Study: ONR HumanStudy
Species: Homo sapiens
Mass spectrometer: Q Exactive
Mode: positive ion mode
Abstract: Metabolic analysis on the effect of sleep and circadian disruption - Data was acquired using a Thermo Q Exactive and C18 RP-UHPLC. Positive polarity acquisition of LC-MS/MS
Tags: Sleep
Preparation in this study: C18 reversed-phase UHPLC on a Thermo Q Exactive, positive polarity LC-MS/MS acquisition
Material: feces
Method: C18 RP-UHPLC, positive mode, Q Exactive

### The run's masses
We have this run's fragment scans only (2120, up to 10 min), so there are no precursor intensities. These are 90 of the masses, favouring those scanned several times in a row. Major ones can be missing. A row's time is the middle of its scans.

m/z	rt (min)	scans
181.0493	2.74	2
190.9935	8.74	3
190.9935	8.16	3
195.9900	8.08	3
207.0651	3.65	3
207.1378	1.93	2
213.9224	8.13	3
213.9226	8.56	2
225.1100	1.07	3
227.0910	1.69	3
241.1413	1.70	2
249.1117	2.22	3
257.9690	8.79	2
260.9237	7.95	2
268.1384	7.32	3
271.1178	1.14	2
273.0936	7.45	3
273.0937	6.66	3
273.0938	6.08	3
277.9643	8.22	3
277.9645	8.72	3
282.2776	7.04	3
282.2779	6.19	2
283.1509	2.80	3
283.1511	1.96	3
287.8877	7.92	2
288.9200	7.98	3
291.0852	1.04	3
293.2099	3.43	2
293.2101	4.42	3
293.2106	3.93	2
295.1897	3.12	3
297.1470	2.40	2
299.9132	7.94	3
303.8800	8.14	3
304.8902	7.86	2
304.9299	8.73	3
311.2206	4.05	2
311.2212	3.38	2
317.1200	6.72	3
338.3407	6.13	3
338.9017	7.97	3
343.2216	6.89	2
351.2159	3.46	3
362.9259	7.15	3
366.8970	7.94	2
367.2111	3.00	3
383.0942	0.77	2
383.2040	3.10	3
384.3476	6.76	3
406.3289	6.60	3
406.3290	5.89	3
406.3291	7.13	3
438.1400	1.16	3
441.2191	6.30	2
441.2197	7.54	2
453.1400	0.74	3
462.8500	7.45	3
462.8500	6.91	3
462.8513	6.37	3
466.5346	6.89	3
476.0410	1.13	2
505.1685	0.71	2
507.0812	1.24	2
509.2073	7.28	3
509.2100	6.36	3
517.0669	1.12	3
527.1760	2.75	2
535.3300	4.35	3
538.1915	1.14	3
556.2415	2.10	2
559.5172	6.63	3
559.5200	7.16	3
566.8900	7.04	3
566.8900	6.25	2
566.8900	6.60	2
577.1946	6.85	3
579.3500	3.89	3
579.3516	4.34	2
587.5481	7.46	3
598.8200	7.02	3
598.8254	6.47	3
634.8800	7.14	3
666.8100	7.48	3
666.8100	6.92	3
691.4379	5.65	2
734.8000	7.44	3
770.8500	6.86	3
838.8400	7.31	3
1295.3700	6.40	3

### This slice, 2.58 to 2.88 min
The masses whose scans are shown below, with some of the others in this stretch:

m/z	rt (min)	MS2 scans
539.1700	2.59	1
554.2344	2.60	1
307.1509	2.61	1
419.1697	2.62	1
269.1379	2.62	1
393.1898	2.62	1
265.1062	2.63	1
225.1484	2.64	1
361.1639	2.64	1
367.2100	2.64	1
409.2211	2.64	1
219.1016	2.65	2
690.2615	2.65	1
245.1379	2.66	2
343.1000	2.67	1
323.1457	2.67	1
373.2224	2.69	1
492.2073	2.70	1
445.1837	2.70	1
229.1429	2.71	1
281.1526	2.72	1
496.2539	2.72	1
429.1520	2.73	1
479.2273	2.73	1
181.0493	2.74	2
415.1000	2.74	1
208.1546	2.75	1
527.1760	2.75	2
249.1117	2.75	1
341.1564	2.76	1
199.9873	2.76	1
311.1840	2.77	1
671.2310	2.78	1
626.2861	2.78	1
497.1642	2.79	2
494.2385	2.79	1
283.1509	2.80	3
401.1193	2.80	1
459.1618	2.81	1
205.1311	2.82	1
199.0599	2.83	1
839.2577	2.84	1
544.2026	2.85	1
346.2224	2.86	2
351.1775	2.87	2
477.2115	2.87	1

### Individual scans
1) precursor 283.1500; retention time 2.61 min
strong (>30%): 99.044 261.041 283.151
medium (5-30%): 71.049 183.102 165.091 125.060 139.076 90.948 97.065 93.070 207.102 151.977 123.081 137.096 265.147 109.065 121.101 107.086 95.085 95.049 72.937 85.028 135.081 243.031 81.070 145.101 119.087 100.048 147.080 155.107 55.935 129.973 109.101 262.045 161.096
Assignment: Low-mass fragments fit 145.101 C11H13+, 121.101 C9H13+, 109.101 C8H13+, 107.086 C8H11+, 95.085 C7H11+, 93.070 C7H9+, 85.028 C4H5O2+, 81.070 C6H9+. Formula: undetermined. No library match.

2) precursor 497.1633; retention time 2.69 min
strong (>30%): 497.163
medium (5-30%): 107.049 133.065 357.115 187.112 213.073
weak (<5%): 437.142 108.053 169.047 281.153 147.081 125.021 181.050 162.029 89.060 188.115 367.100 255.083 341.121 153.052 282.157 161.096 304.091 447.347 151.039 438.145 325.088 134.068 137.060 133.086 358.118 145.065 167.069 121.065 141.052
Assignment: Ion C21H30NaO12+, likely [M+Na]+ of C21H30O12; structure open. Estimated probability 0.98.
Peaks: m/z 89.060 C4H9O2+ | m/z 107.049 C7H7O+ | m/z 125.021 C4H6NaO3+ | m/z 133.065 C9H9O+ | m/z 147.081 C10H11O+ | m/z 151.039 C8H7O3+ | m/z 153.052 C6H10NaO3+ | m/z 161.096 C11H13O+ | m/z 169.047 C6H10NaO4+ | m/z 181.050 C9H9O4+ | m/z 187.112 C13H15O+ | m/z 213.073 C8H14NaO5+ | m/z 255.083 C10H16NaO6+ | m/z 437.142 C19H26NaO10+ (loss of C2H4O2) | m/z 497.163 C21H30NaO12+ (precursor)

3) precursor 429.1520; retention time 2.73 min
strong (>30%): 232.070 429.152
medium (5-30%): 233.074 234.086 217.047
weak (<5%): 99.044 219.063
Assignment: [M+Na]+ of C21H26O8; best candidate, uncertain: COc1cc(C(O)C(CO)Oc2c(OC)cc(C=CCO)cc2OC)ccc1O. Estimated probability 0.59.
Structure candidates for C21H26O8 [M+Na]+, most likely first: 59% COc1cc(C(O)C(CO)Oc2c(OC)cc(C=CCO)cc2OC)ccc1O | 4% COc1ccc(C(O)C(CO)Oc2c(OC)cc(C=CCO)cc2OC)cc1O | 37% none of these
Peaks: m/z 217.047 C10H10NaO4+ | m/z 429.152 C21H26NaO8+ (precursor)

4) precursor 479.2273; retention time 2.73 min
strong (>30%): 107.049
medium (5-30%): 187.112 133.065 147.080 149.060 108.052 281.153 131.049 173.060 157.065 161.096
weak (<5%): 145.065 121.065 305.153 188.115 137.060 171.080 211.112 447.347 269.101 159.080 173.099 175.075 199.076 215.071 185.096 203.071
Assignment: Tentatively OCC1OC(OC(CCc2ccc(O)cc2)CC(O)CCc2ccc(O)cc2)C(O)C(O)C1O or a related isomer (C25H34O9, [M+H]+). Estimated probability 0.59.
Peaks: m/z 107.049 C7H7O+ | m/z 121.065 C8H9O+ | m/z 131.049 C9H7O+ | m/z 133.065 C9H9O+ | m/z 145.065 C10H9O+ | m/z 147.080 C10H11O+ | m/z 149.060 C9H9O2+ | m/z 157.065 C11H9O+ | m/z 161.096 C11H13O+ | m/z 173.060 C11H9O2+ | m/z 187.112 C13H15O+ | m/z 281.153 C19H21O2+

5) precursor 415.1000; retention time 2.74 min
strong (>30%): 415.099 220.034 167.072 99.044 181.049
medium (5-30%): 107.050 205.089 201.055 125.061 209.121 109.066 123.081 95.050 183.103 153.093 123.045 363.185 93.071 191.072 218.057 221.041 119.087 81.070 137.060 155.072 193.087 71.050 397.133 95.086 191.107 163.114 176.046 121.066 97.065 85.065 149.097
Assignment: Ion C19H20NaO9+, likely [M+Na]+ of C19H20O9; structure open. Estimated probability 0.94.
Structure candidates for C19H20O9 [M+Na]+, most likely first: 9% COc1cc(C(=O)C(CO)Oc2c(OC)cc(C(=O)O)cc2OC)ccc1O (in silico) | 3% COc1cc(C(=O)COC(=O)c2cc(OC)c(O)c(OC)c2)cc(OC)c1O | 88% none of these
Peaks: m/z 71.050 C4H7O+ | m/z 81.070 C6H9+ | m/z 85.065 C5H9O+ | m/z 93.071 C7H9+ | m/z 95.050 C6H7O+ | m/z 95.086 C7H11+ | m/z 97.065 C6H9O+ | m/z 99.044 C5H7O2+ | m/z 107.050 C7H7O+ | m/z 109.066 C7H9O+ | m/z 121.066 C8H9O+ | m/z 123.045 C7H7O2+ | m/z 123.081 C8H11O+ | m/z 137.060 C8H9O2+ | m/z 181.049 C9H9O4+ | m/z 191.107 C12H15O2+ | m/z 193.087 C11H13O3+ | m/z 201.055 C12H9O3+ | m/z 221.041 C9H10NaO5+ | m/z 415.099 C19H20NaO9+ (precursor)

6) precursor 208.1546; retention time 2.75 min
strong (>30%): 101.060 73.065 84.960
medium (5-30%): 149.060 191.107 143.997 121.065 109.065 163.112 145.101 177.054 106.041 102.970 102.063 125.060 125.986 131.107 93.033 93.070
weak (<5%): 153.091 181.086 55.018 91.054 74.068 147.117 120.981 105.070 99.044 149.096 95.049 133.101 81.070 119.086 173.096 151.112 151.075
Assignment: Ion C9H22NO4+, likely [M+NH4]+ of C9H18O4; structure open. Estimated probability 0.99.
Structure candidates for C9H18O4 [M+NH4]+, most likely first: 18% 1-(1-methoxypropan-2-yloxy)propan-2-yl acetate, COCC(C)OCC(C)OC(C)=O | 6% 2-(1-methoxypropan-2-yloxy)propyl acetate, COCC(C)OC(C)COC(C)=O | 76% none of these
Peaks: m/z 55.018 C3H3O+ | m/z 73.065 C4H9O+ | m/z 91.054 C7H7+ | m/z 93.033 C6H5O+ | m/z 93.070 C7H9+ | m/z 101.060 C5H9O2+ | m/z 109.065 C7H9O+ | m/z 131.107 C7H15O2+ (loss of C2H7NO2)

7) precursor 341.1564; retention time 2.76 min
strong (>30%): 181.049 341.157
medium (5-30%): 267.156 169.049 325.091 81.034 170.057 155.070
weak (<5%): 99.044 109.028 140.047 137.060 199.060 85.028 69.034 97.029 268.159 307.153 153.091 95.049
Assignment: Best ion formula, uncertain: C15H26NaO7+. Another ion of the same compound would help confirm this. Estimated probability 0.57.
Peaks: m/z 81.034 C5H5O+ | m/z 99.044 C5H7O2+ | m/z 109.028 C6H5O2+ | m/z 137.060 C8H9O2+ | m/z 155.070 C8H11O3+ | m/z 169.049 C8H9O4+ | m/z 181.049 C9H9O4+ | m/z 267.156 C13H24NaO4+ (loss of C2H2O3) | m/z 341.157 C15H26NaO7+ (precursor)

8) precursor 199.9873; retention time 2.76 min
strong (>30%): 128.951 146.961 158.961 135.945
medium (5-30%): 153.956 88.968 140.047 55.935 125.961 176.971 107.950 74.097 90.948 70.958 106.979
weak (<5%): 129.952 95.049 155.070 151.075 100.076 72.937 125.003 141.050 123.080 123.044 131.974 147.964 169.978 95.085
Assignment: Reads as inorganic or metal-containing ion. Estimated probability 0.80.

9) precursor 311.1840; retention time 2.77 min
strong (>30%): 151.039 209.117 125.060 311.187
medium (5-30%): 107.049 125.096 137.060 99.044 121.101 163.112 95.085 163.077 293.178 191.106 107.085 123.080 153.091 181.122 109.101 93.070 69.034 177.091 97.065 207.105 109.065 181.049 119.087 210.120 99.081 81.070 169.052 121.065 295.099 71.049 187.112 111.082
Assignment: Best ion formula, uncertain: C17H27O5+. Estimated probability 0.63.
Peaks: m/z 69.034 C4H5O+ | m/z 71.049 C4H7O+ | m/z 81.070 C6H9+ | m/z 93.070 C7H9+ | m/z 95.085 C7H11+ | m/z 97.065 C6H9O+ | m/z 99.044 C5H7O2+ | m/z 99.081 C6H11O+ | m/z 107.049 C7H7O+ | m/z 107.085 C8H11+ | m/z 109.065 C7H9O+ | m/z 109.101 C8H13+ | m/z 111.082 C7H11O+ | m/z 121.065 C8H9O+ | m/z 121.101 C9H13+ | m/z 123.080 C8H11O+ | m/z 125.060 C7H9O2+ | m/z 125.096 C8H13O+ | m/z 137.060 C8H9O2+ | m/z 151.039 C8H7O3+ | m/z 153.091 C9H13O2+ | m/z 163.112 C11H15O+ | m/z 177.091 C11H13O2+ | m/z 181.049 C9H9O4+ | m/z 181.122 C11H17O2+ | m/z 191.106 C12H15O2+ | m/z 209.117 C12H17O3+ | m/z 311.187 C17H27O5+ (precursor)

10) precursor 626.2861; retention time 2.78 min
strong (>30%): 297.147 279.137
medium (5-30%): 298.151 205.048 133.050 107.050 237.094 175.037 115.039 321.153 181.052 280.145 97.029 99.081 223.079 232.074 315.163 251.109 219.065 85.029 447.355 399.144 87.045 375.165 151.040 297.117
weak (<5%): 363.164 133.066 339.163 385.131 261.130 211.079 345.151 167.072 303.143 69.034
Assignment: Ion C30H44NO13+, likely [M+NH4]+ of C30H40O13; structure open. Estimated probability 0.97. Class: Lignan glycosides.
Peaks: m/z 85.029 C4H5O2+ | m/z 87.045 C4H7O2+ | m/z 97.029 C5H5O2+ | m/z 99.081 C6H11O+ | m/z 107.050 C7H7O+ | m/z 115.039 C5H7O3+ | m/z 133.050 C5H9O4+ | m/z 133.066 C9H9O+ | m/z 151.040 C8H7O3+ | m/z 219.065 C12H11O4+ | m/z 279.137 C19H19O2+ | m/z 297.117 C11H21O9+ | m/z 297.147 C19H21O3+ | m/z 315.163 C12H27O9+ | m/z 321.153 C14H25O8+ | m/z 339.163 C14H27O9+ | m/z 363.164 C16H27O9+ | m/z 375.165 C17H27O9+ | m/z 385.131 C14H25O12+

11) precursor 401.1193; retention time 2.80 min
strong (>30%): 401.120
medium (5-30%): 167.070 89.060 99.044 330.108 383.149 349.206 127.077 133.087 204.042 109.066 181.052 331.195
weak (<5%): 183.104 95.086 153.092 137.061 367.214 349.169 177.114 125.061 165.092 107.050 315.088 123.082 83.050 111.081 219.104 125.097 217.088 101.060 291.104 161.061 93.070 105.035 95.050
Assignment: Best ion formula, uncertain: C19H22NaO8+. Another ion of the same compound would help confirm this. Estimated probability 0.74.
Peaks: m/z 83.050 C5H7O+ | m/z 89.060 C4H9O2+ | m/z 93.070 C7H9+ | m/z 95.050 C6H7O+ | m/z 95.086 C7H11+ | m/z 99.044 C5H7O2+ | m/z 101.060 C5H9O2+ | m/z 105.035 C7H5O+ | m/z 107.050 C7H7O+ | m/z 109.066 C7H9O+ | m/z 111.081 C7H11O+ | m/z 123.082 C8H11O+ | m/z 125.061 C7H9O2+ | m/z 125.097 C8H13O+ | m/z 137.061 C8H9O2+ | m/z 161.061 C10H9O2+ | m/z 167.070 C9H11O3+ | m/z 315.088 C17H15O6+ | m/z 401.120 C19H22NaO8+ (precursor)

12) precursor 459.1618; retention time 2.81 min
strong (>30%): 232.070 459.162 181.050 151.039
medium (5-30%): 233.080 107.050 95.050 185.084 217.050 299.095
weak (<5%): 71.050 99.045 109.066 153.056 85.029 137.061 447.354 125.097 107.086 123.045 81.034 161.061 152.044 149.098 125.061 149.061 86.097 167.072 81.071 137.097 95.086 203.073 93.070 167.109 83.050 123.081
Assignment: Ion C22H28NaO9+, likely [M+Na]+ of C22H28O9; structure open. A better scan would help confirm this. Estimated probability 0.83.
Structure candidates for C22H28O9 [M+Na]+, most likely first: 36% COc1cc(C(O)C(CO)Oc2c(OC)cc(C=CCO)cc2OC)cc(OC)c1O | 64% none of these
Peaks: m/z 71.050 C4H7O+ | m/z 85.029 C4H5O2+ | m/z 95.050 C6H7O+ | m/z 99.045 C5H7O2+ | m/z 107.050 C7H7O+ | m/z 109.066 C7H9O+ | m/z 151.039 C8H7O3+ | m/z 181.050 C9H9O4+ | m/z 217.050 C12H9O4+ | m/z 459.162 C22H28NaO9+ (precursor)

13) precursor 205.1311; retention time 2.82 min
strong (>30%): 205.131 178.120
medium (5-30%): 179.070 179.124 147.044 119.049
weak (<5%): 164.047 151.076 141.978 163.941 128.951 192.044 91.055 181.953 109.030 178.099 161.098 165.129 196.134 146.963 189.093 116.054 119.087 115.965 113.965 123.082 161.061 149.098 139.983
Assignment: Composition C10H18N2NaO+; not identified further. A better scan would help confirm this. Estimated probability 0.93.
Peaks: m/z 178.120 C9H17NNaO+ (loss of HCN) | m/z 205.131 C10H18N2NaO+ (precursor)

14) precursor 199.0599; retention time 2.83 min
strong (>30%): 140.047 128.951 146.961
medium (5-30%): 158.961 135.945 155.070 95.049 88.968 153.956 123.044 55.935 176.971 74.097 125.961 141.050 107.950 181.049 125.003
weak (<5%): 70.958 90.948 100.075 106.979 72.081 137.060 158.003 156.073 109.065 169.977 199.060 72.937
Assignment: Ion C9H11O5+, likely [M+H]+ of C9H10O5; structure open. Much of the strong signal is not assigned to this ion.

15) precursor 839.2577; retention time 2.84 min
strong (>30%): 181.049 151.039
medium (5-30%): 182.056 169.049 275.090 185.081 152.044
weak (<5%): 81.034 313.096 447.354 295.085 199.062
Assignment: Ion C38H47O21+, likely [M+H]+ of C38H46O21; structure open. Estimated probability 0.94. Class: Tannins.
Peaks: m/z 81.034 C5H5O+ | m/z 151.039 C8H7O3+ | m/z 169.049 C8H9O4+ | m/z 181.049 C9H9O4+ | m/z 185.081 C9H13O4+ | m/z 275.090 C15H15O5+

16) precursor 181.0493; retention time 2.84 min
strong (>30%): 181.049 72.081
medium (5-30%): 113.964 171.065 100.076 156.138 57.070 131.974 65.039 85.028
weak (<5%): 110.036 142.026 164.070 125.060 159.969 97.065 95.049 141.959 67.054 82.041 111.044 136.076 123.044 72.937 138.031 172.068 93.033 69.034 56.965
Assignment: Composition C9H9O4+; not identified further. Much of the strong signal is not assigned to this ion.

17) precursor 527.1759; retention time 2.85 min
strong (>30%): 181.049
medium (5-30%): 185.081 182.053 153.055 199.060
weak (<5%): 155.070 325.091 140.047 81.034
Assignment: Tentatively COc1cc(C(=O)OCC2OC(Oc3cc(OC)c(OC)c(OC)c3)C(O)C(O)C2O)cc(OC)c1O or a related isomer (C24H30O13, [M+H]+). Estimated probability 0.53. Class: Tannins.
Structure candidates for C24H30O13 [M+H]+, most likely first: 12% COc1cc(C(=O)OCC2OC(Oc3cc(OC)c(OC)c(OC)c3)C(O)C(O)C2O)cc(OC)c1O | 4% COc1cc(OC)c(OC2OC(COC(=O)c3cc(OC)c(O)c(OC)c3)C(O)C(O)C2O)c(OC)c1 (in silico) | 84% none of these
Peaks: m/z 153.055 C8H9O3+ | m/z 155.070 C8H11O3+ | m/z 181.049 C9H9O4+ | m/z 185.081 C9H13O4+ | m/z 199.060 C9H11O5+ | m/z 325.091 C15H17O8+

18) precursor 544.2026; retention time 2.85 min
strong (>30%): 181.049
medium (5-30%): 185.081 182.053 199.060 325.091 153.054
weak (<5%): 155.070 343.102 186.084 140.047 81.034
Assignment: Tentatively COc1cc(C(=O)OCC2OC(Oc3cc(OC)c(OC)c(OC)c3)C(O)C(O)C2O)cc(OC)c1O or a related isomer (C24H30O13, [M+NH4]+). Estimated probability 0.53. Class: Tannins.
Structure candidates for C24H30O13 [M+NH4]+, most likely first: 38% COc1cc(C(=O)OCC2OC(Oc3cc(OC)c(OC)c(OC)c3)C(O)C(O)C2O)cc(OC)c1O | 62% none of these
Peaks: m/z 153.054 C8H9O3+ | m/z 181.049 C9H9O4+ | m/z 185.081 C9H13O4+ | m/z 199.060 C9H11O5+ | m/z 325.091 C15H17O8+

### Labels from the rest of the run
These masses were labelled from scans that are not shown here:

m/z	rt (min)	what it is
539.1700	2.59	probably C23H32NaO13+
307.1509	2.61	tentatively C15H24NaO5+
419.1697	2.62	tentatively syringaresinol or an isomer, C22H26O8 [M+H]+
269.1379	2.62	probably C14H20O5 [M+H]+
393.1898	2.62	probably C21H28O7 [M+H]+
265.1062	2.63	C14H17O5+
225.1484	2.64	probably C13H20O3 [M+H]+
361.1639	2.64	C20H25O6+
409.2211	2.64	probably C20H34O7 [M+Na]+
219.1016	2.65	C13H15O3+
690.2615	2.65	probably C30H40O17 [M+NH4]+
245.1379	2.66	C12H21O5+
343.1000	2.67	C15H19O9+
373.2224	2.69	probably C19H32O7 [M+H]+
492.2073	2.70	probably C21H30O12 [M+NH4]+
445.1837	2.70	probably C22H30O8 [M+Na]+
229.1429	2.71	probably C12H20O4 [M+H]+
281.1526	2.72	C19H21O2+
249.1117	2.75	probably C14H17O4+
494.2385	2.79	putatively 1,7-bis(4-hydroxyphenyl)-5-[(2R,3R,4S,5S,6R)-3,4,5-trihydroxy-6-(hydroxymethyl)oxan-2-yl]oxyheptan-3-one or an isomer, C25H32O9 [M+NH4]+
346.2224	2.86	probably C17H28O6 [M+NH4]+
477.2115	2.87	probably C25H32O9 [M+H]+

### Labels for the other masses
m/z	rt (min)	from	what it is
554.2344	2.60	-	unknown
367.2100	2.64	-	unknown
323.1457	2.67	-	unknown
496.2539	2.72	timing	probably [M+NH4]+ of the molecule that gives 479.2273 (C25H34O9)
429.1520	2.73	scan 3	tentatively COc1cc(C(O)C(CO)Oc2c(OC)cc(C=CCO)cc2OC)ccc1O, C21H26O8 [M+Na]+
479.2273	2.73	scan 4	tentatively OCC1OC(OC(CCc2ccc(O)cc2)CC(O)CCc2ccc(O)cc2)C(O)C(O)C1O or an isomer, C25H34O9 [M+H]+
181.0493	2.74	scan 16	probably C9H9O4+ (the spectrum may be mixed)
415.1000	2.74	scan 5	probably C19H20O9 [M+Na]+
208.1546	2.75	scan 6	probably C9H18O4 [M+NH4]+
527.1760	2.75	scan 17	tentatively COc1cc(C(=O)OCC2OC(Oc3cc(OC)c(OC)c(OC)c3)C(O)C(O)C2O)cc(OC)c1O or an isomer, C24H30O13 [M+H]+
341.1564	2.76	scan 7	tentatively C15H26NaO7+
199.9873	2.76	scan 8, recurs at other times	probably an inorganic or metal-containing ion (perhaps background, or a peak's tail)
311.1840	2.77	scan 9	tentatively C17H27O5+
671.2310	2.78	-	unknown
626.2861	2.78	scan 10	probably C30H40O13 [M+NH4]+
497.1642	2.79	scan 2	probably C21H30O12 [M+Na]+
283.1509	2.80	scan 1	unknown
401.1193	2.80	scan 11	tentatively C19H22NaO8+
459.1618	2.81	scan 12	probably C22H28O9 [M+Na]+
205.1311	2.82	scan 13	probably C10H18N2NaO+
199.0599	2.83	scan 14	probably C9H10O5 [M+H]+ (the spectrum may be mixed)
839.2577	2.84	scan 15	probably C38H46O21 [M+H]+
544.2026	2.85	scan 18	tentatively COc1cc(C(=O)OCC2OC(Oc3cc(OC)c(OC)c(OC)c3)C(O)C(O)C2O)cc(OC)c1O or an isomer, C24H30O13 [M+NH4]+
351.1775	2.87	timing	probably [M+Na]+ of the molecule that gives 346.2224 (C17H28O6)

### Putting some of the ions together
- At 2.73 min, 2 masses probably come from one molecule, tentatively OCC1OC(OC(CCc2ccc(O)cc2)CC(O)CCc2ccc(O)cc2)C(O)C(O)C1O or an isomer (C25H34O9): 479.2273 [M+H]+ and 496.2539 [M+NH4]+.
- At 2.86 min, 2 masses probably come from one molecule, C17H28O6: 346.2224 [M+NH4]+ and 351.1775 [M+Na]+.